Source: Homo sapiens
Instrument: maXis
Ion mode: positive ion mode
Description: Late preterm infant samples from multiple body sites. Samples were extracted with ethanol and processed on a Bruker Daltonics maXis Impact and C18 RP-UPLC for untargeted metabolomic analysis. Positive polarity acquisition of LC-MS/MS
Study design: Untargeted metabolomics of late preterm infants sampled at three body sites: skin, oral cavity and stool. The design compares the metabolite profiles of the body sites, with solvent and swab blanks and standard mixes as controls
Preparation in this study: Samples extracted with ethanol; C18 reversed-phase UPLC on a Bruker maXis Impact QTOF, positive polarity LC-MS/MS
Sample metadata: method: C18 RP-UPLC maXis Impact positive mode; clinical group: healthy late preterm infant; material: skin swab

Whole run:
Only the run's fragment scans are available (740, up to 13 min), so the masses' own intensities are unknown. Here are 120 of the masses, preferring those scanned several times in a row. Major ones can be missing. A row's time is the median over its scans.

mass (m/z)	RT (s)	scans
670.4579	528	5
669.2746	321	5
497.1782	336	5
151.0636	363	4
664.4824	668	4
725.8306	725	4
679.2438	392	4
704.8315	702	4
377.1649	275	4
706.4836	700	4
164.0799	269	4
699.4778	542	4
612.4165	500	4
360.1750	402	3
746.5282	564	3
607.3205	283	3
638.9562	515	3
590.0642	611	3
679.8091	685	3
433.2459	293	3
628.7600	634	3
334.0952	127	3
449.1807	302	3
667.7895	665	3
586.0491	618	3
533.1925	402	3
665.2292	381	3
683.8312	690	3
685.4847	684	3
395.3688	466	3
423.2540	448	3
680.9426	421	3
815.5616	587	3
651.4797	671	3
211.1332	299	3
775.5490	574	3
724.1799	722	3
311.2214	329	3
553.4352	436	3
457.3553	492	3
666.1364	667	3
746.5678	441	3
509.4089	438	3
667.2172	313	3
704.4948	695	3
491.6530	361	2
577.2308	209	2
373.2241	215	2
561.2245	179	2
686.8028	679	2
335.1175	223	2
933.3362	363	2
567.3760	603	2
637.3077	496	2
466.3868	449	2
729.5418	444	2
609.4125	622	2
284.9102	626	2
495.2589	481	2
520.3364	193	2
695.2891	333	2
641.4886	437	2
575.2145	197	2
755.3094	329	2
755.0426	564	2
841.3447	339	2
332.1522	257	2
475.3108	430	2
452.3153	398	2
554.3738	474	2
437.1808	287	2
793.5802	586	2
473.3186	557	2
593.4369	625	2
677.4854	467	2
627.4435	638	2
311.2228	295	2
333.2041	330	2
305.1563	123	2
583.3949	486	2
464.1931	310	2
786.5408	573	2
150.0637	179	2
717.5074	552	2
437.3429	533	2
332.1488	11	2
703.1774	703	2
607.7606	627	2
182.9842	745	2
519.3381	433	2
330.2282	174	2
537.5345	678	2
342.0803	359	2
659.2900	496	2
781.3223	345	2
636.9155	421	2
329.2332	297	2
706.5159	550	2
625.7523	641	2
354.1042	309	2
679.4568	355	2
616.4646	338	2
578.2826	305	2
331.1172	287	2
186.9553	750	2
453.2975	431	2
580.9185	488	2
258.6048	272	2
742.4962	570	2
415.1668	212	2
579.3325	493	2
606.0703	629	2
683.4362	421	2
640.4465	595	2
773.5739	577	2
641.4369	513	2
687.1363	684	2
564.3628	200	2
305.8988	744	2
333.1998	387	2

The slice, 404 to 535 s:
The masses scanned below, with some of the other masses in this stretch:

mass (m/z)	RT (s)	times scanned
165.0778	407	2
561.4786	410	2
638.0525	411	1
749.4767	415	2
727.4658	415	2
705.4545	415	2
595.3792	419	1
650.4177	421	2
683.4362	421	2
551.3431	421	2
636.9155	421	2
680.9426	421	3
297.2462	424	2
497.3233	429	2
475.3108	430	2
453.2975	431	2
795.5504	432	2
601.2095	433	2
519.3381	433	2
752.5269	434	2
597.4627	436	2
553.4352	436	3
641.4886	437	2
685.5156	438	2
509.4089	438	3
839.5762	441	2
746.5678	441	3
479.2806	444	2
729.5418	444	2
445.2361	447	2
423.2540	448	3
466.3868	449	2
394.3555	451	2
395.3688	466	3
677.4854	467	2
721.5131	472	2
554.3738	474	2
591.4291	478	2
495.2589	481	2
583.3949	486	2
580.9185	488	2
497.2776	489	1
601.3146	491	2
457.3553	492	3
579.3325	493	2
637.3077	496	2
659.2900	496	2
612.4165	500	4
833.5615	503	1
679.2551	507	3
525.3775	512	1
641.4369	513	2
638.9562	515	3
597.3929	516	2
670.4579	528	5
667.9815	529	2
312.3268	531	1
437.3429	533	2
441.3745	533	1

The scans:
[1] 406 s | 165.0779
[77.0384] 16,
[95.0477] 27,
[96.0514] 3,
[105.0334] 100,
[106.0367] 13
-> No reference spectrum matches. Tentative formulas, best first: C7H9N4O+ 0.75. The first would be C7H8N4O as [M+H]+.

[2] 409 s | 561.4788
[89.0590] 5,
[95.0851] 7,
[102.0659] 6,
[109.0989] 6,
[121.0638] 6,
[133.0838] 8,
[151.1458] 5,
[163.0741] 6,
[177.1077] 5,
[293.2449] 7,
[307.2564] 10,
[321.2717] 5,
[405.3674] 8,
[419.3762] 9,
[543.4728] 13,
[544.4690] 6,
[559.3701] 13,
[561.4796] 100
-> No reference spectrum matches. Formula: undetermined. Mass differences fit H2O to 543.4728. Fragments with one fitting formula: 89.0590 C4H9O2+. Often a marker: 89.0590 (polyethylene glycol unit); isomers are possible.

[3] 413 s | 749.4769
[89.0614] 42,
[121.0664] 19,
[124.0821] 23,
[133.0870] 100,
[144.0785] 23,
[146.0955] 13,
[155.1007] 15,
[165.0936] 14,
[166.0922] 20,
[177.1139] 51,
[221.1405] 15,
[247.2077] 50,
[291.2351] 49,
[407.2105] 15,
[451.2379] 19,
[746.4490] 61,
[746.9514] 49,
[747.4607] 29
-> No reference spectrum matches. Formula: undetermined. Fragments with one fitting formula: 89.0614 C4H9O2+. Often a marker: 89.0614 (polyethylene glycol unit); isomers are possible.

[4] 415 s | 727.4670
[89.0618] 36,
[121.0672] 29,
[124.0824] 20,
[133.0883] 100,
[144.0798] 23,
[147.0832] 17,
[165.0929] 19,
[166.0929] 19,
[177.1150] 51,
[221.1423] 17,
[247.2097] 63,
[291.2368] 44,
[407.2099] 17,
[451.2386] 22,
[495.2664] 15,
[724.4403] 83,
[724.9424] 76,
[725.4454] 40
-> Best ion formula, uncertain: C37H68NaO12+. Another ion of the same compound would help confirm this.

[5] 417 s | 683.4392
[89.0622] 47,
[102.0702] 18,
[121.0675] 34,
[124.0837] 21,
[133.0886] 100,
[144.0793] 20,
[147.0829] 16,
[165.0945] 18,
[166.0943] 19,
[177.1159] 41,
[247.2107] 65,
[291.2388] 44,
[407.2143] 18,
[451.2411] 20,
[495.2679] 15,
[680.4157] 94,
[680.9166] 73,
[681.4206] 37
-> Best ion formula, uncertain: C35H64NaO11+. This scan alone may not settle the call.

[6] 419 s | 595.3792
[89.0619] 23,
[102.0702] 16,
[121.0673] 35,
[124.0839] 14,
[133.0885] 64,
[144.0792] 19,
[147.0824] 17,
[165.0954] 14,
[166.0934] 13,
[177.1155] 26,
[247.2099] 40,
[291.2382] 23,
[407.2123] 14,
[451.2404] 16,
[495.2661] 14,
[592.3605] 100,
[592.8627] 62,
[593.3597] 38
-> Best ion formula, uncertain: C31H56NaO9+. This scan alone may not settle the call.

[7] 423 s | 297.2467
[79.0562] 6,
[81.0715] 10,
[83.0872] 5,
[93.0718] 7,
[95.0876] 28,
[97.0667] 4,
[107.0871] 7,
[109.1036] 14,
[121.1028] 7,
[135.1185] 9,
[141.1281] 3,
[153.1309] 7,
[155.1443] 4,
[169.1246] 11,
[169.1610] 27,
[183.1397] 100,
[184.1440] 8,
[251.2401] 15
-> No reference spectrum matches. Formula: undetermined. Mass differences fit CH2O2 to 251.2401. Fragments with one fitting formula: 169.1610 C11H21O+, 169.1246 C10H17O2+, 135.1185 C10H15+, 121.1028 C9H13+, 107.0871 C8H11+, 93.0718 C7H9+, 83.0872 C6H11+, 81.0715 C6H9+, 79.0562 C6H7+.

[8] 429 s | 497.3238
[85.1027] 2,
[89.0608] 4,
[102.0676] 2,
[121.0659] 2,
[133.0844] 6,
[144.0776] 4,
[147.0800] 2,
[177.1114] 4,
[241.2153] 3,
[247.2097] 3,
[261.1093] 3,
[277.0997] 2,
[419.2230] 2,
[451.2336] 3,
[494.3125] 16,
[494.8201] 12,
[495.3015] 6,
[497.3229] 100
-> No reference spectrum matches. Formula: undetermined. Fragments with one fitting formula: 89.0608 C4H9O2+, 85.1027 C6H13+. Often a marker: 89.0608 (polyethylene glycol unit); isomers are possible.

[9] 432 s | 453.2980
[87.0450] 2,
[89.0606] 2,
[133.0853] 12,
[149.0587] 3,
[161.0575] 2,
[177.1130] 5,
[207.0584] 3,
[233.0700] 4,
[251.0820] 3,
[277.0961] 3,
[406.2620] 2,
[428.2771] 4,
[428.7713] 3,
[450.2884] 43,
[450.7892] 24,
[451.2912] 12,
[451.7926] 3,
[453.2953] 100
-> Best ion formula, uncertain: C27H42NaO4+. Another ion of the same compound would help confirm this.

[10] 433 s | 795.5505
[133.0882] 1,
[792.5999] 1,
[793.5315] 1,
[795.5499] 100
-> Best ion formula, uncertain: C39H80NaO14+. Another ion of the same compound would help confirm this.

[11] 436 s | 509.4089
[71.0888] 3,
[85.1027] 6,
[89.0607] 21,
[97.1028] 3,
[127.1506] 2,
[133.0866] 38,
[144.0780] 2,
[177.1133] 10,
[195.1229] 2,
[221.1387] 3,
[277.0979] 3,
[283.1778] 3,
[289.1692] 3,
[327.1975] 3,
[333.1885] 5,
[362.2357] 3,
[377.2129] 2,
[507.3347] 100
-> Ion formula C27H57O8+; adduct and structure open. This scan alone may not settle the call. Much of the strong signal is not assigned to this ion.

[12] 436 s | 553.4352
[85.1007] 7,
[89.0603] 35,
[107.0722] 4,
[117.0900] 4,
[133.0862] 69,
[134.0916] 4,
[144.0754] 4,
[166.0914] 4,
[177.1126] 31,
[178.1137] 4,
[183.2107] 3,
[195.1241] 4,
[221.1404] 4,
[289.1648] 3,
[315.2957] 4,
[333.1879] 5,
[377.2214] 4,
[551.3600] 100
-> Best ion formula, uncertain: C29H61O9+. (p = 0.50).
Possible structures for C29H60O9 [M+H]+ (probability): CCCCCCCCCCCCCOCCOCCOCCOCCOCCOCCOCCOCCO: 0.34; something else: 0.66
Peak formulas, by exact mass: 85.1007: C6H13+; 89.0603: C4H9O2+; 107.0722: C4H11O3+; 133.0862: C6H13O3+; 177.1126: C8H17O4+; 221.1404: C10H21O5+

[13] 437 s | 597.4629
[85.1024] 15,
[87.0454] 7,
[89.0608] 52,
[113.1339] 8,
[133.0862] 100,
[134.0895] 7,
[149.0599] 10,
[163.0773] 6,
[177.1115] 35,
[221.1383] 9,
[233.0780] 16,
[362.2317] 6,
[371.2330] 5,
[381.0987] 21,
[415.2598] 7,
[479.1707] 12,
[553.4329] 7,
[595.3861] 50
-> C31H65O10+; most likely C31H64O10 as [M+H]+. No structure assigned. This scan alone may not settle the call. (p = 0.85).
Possible structures for C31H64O10 [M+H]+ (probability): CCCCCCCCCCCCCOCCOCCOCCOCCOCCOCCOCCOCCOCCO: 0.21; CC(C)CCCCCCCCCCOCCOCCOCCOCCOCCOCCOCCOCCOCCO: 0.03; CCCCCCCCCCC(C)COCCOCCOCCOCCOCCOCCOCCOCCOCCO: 0.03; something else: 0.73
Peak formulas, by exact mass: 85.1024: C6H13+; 87.0454: C4H7O2+; 89.0608: C4H9O2+; 113.1339: C8H17+; 133.0862: C6H13O3+; 149.0599: C9H9O2+; 163.0773: C10H11O2+; 177.1115: C8H17O4+; 221.1383: C10H21O5+; 553.4329: C29H61O9+

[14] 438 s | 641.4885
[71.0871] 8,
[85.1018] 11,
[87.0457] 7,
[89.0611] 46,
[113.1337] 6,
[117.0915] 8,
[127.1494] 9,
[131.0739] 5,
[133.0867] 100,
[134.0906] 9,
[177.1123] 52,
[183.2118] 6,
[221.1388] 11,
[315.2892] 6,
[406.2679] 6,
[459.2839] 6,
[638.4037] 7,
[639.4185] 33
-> C33H69O11+; most likely C33H68O11 as [M+H]+. No structure assigned. This scan alone may not settle the call. (p = 0.84).
Possible structures for C33H68O11 [M+H]+ (probability): C13-Alcohol-10-ethoxylate, CCCCCCCCCCCCCOCCOCCOCCOCCOCCOCCOCCOCCOCCOCCO: 0.27; something else: 0.73
Peak formulas, by exact mass: 71.0871: C5H11+; 85.1018: C6H13+; 87.0457: C4H7O2+; 89.0611: C4H9O2+; 113.1337: C8H17+; 117.0915: C6H13O2+; 127.1494: C9H19+; 133.0867: C6H13O3+; 177.1123: C8H17O4+; 183.2118: C13H27+; 221.1388: C10H21O5+; 315.2892: C19H39O3+; 459.2839: C20H43O11+

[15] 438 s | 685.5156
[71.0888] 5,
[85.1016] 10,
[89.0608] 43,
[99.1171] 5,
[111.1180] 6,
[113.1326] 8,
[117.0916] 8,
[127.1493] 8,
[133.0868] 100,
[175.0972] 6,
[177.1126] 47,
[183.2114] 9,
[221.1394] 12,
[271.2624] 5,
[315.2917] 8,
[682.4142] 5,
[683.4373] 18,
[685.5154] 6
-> [M+H]+ of C35H72O12; a weak lead is CCCCCCCCCCCCCOCCOCCOCCOCCOCCOCCOCCOCCOCCOCCOCCO or something close to it. (p = 0.50). Class: Organooxygen compounds.
Possible structures for C35H72O12 [M+H]+ (probability): CCCCCCCCCCCCCOCCOCCOCCOCCOCCOCCOCCOCCOCCOCCOCCO: 0.42; CC(C)CCCCCCCCCCOCCOCCOCCOCCOCCOCCOCCOCCOCCOCCOCCO: 0.05; something else: 0.53
Peak formulas, by exact mass: 85.1016: C6H13+; 89.0608: C4H9O2+; 99.1171: C7H15+; 111.1180: C8H15+; 113.1326: C8H17+; 117.0916: C6H13O2+; 127.1493: C9H19+; 133.0868: C6H13O3+; 175.0972: C8H15O4+; 177.1126: C8H17O4+; 183.2114: C13H27+; 221.1394: C10H21O5+; 271.2624: C17H35O2+; 315.2917: C19H39O3+; 685.5154: C35H73O12+ (precursor)

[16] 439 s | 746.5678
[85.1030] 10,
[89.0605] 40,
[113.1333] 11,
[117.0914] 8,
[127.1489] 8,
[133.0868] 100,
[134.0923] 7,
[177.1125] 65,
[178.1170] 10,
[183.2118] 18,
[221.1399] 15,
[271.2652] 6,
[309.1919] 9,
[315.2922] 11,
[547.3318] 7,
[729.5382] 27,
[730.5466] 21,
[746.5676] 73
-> [M+NH4]+ of C37H76O13; a weak lead is CCCCCCCCCCCCCOCCOCCOCCOCCOCCOCCOCCOCCOCCOCCOCCOCCO or something close to it. (p = 0.50). Class: Organooxygen compounds. This scan alone may not settle the call.
Possible structures for C37H76O13 [M+NH4]+ (probability): CCCCCCCCCCCCCOCCOCCOCCOCCOCCOCCOCCOCCOCCOCCOCCOCCO: 0.36; something else: 0.64
Peak formulas, by exact mass: 85.1030: C6H13+; 89.0605: C4H9O2+; 113.1333: C8H17+; 117.0914: C6H13O2+; 127.1489: C9H19+; 133.0868: C6H13O3+; 177.1125: C8H17O4+; 183.2118: C13H27+; 221.1399: C10H21O5+; 271.2652: C17H35O2+; 309.1919: C14H29O7+; 315.2922: C19H39O3+; 547.3318: C24H51O13+; 729.5382: C37H77O13+; 746.5676: C37H80NO13+ (precursor)

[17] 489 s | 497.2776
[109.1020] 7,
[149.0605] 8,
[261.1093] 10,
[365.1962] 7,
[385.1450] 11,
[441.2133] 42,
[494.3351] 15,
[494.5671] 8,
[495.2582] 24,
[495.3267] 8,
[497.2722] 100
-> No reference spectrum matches. Formula: undetermined. Mass differences fit C4H8 to 441.2133. Fragments with one fitting formula: 109.1020 C8H13+.

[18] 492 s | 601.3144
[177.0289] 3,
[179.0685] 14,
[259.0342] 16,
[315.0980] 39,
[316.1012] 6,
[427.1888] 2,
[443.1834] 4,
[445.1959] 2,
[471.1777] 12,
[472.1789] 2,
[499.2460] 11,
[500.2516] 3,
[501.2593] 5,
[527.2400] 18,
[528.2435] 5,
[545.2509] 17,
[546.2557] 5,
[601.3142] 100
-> C28H51NaO10P+; most likely C28H51O10P as [M+Na]+. No structure assigned. This scan alone may not settle the call. (p = 0.78).
Peak formulas, by exact mass: 177.0289: C4H11NaO4P+; 427.1888: C19H33NaO7P+; 443.1834: C19H33NaO8P+; 471.1777: C20H33NaO9P+; 527.2400: C24H41NaO9P+; 545.2509: C24H43NaO10P+; 601.3142: C28H51NaO10P+ (precursor)

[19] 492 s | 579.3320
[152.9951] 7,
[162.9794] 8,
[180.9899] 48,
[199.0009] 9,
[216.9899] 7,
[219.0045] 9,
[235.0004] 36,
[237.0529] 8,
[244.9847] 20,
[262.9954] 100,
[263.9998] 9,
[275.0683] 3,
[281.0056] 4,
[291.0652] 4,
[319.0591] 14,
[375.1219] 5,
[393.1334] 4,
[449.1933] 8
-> Comes out with scan 18, and the two masses fit one molecule, C28H51O10P, as [M+Na]+ there and [M+H]+ here. The ion is then C28H52O10P+.
Possible structures for C28H51O10P [M+H]+ (probability): CCCCOC(=O)CC(C(=O)OCCCC)P(=O)(OCCCC)C(CC(=O)OCCCC)C(=O)OCCCC (in silico): 0.13; something else: 0.87
Peak formulas, by exact mass: 152.9951: C3H6O5P+; 162.9794: C4H4O5P+; 180.9899: C4H6O6P+; 216.9899: C7H6O6P+; 219.0045: C7H8O6P+; 244.9847: C8H6O7P+; 393.1334: C16H26O9P+; 449.1933: C20H34O9P+

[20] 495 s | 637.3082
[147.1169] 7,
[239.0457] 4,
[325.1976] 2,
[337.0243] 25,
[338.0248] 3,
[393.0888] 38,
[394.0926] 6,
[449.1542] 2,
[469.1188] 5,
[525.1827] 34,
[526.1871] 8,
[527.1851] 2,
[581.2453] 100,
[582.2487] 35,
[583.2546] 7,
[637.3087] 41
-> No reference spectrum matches. Tentative formulas, best first: C29H49O15+ 0.43; C27H50NaO15+ 0.09. Mass differences fit C4H8 to 581.2453.

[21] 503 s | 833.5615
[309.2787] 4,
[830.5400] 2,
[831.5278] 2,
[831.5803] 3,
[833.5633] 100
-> Best ion formula, uncertain: C42H82NaO14+. Another ion of the same compound would help confirm this.

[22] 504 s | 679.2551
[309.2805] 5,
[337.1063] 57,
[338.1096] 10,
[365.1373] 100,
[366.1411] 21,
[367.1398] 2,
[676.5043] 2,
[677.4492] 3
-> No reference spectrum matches. Tentative formulas, best first: C40H39O10+ 0.17.

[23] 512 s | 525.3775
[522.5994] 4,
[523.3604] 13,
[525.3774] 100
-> Best ion formula, uncertain: C28H54NaO7+. This scan alone may not settle the call.

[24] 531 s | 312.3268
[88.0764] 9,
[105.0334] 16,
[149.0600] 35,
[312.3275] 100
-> Ion formula C20H42NO+; adduct and structure open. This scan alone may not settle the call.

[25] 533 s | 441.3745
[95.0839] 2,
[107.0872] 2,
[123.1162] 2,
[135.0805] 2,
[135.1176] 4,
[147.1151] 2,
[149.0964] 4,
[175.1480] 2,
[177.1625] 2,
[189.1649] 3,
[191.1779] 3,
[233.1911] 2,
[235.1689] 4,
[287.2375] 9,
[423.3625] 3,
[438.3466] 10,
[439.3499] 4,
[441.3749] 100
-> Best ion formula, uncertain: C30H49O2+. This scan alone may not settle the call. (p = 0.86).
Peak formulas, by exact mass: 95.0839: C7H11+; 107.0872: C8H11+; 123.1162: C9H15+; 135.0805: C9H11O+; 135.1176: C10H15+; 149.0964: C10H13O+; 175.1480: C13H19+; 177.1625: C13H21+; 189.1649: C14H21+; 191.1779: C14H23+; 233.1911: C16H25O+; 235.1689: C15H23O2+; 287.2375: C20H31O+; 423.3625: C30H47O+; 441.3749: C30H49O2+ (precursor)

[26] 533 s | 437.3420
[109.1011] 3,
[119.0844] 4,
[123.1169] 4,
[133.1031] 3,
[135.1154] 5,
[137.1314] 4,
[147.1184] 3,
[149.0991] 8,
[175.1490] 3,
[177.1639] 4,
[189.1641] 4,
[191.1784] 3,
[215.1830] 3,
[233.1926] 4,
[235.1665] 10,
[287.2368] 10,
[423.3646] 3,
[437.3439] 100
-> Best ion formula, uncertain: C30H45O2+. (p = 0.87).
Peak formulas, by exact mass: 109.1011: C8H13+; 119.0844: C9H11+; 123.1169: C9H15+; 133.1031: C10H13+; 135.1154: C10H15+; 137.1314: C10H17+; 147.1184: C11H15+; 175.1490: C13H19+; 177.1639: C13H21+; 189.1641: C14H21+; 191.1784: C14H23+; 233.1926: C16H25O+; 287.2368: C20H31O+; 437.3439: C30H45O2+ (precursor)

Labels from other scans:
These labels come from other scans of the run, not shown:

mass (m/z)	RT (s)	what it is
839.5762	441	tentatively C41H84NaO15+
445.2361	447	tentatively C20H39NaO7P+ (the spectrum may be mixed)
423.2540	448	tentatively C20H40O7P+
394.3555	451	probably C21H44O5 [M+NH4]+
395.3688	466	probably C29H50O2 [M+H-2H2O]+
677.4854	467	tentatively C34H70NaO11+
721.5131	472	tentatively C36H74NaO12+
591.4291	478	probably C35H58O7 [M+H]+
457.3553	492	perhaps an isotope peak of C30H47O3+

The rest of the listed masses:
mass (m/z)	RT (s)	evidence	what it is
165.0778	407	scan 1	unknown
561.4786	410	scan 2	unknown
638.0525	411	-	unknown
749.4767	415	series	probably an ethoxylated polymer, in a series with steps of C2H4O
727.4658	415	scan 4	tentatively C37H68NaO12+, in a PEG-type series, so probably a contaminant
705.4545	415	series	probably an ethoxylated polymer, in a series with steps of C2H4O
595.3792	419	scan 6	tentatively C31H56NaO9+, in a PEG-type series, so probably a contaminant
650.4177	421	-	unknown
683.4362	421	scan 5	tentatively C35H64NaO11+, in a PEG-type series, so probably a contaminant
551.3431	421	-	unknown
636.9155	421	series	probably an ethoxylated polymer, in a series with steps of C2H4O
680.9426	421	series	probably an ethoxylated polymer, in a series with steps of C2H4O
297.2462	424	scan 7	unknown
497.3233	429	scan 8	unknown
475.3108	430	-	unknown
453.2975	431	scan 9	tentatively C27H42NaO4+
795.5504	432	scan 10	tentatively C39H80NaO14+
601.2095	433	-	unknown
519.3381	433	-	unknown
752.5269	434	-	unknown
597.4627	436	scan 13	probably C31H64O10 [M+H]+, in a PEG-type series, so probably a contaminant
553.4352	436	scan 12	tentatively C29H61O9+, in a PEG-type series, so probably a contaminant
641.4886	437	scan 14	probably C33H68O11 [M+H]+, in a PEG-type series, so probably a contaminant
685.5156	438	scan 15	tentatively CCCCCCCCCCCCCOCCOCCOCCOCCOCCOCCOCCOCCOCCOCCOCCO or an isomer, C35H72O12 [M+H]+, usually a lab contaminant
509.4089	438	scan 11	probably C27H57O8+ (the spectrum may be mixed), in a PEG-type series, so probably a contaminant
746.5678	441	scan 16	tentatively CCCCCCCCCCCCCOCCOCCOCCOCCOCCOCCOCCOCCOCCOCCOCCOCCO or an isomer, C37H76O13 [M+NH4]+, usually a lab contaminant
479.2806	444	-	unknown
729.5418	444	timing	probably [M+H]+ of the molecule that gives 746.5678 (C37H76O13), usually a lab contaminant
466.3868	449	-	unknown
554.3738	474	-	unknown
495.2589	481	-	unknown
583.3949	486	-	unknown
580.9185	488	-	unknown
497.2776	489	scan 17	unknown
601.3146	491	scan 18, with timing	probably [M+Na]+ of the molecule that gives 579.3325 (C28H51O10P)
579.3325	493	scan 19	probably C28H51O10P [M+H]+
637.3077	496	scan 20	unknown
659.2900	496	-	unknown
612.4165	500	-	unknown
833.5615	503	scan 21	tentatively C42H82NaO14+
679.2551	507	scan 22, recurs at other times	unknown (perhaps background, or a peak's tail)
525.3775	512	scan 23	tentatively C28H54NaO7+
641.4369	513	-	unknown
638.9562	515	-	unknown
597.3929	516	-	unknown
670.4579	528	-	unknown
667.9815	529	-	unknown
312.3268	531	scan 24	probably C20H42NO+
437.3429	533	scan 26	tentatively C30H45O2+
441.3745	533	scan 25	tentatively C30H49O2+

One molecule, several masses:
- At 441 s, 2 masses probably come from one molecule, tentatively CCCCCCCCCCCCCOCCOCCOCCOCCOCCOCCOCCOCCOCCOCCOCCOCCO or an isomer (C37H76O13), usually a lab contaminant: 746.5678 [M+NH4]+ and 729.5418 [M+H]+.
- At 493 s, 2 masses probably come from one molecule, C28H51O10P: 579.3325 [M+H]+ and 601.3146 [M+Na]+.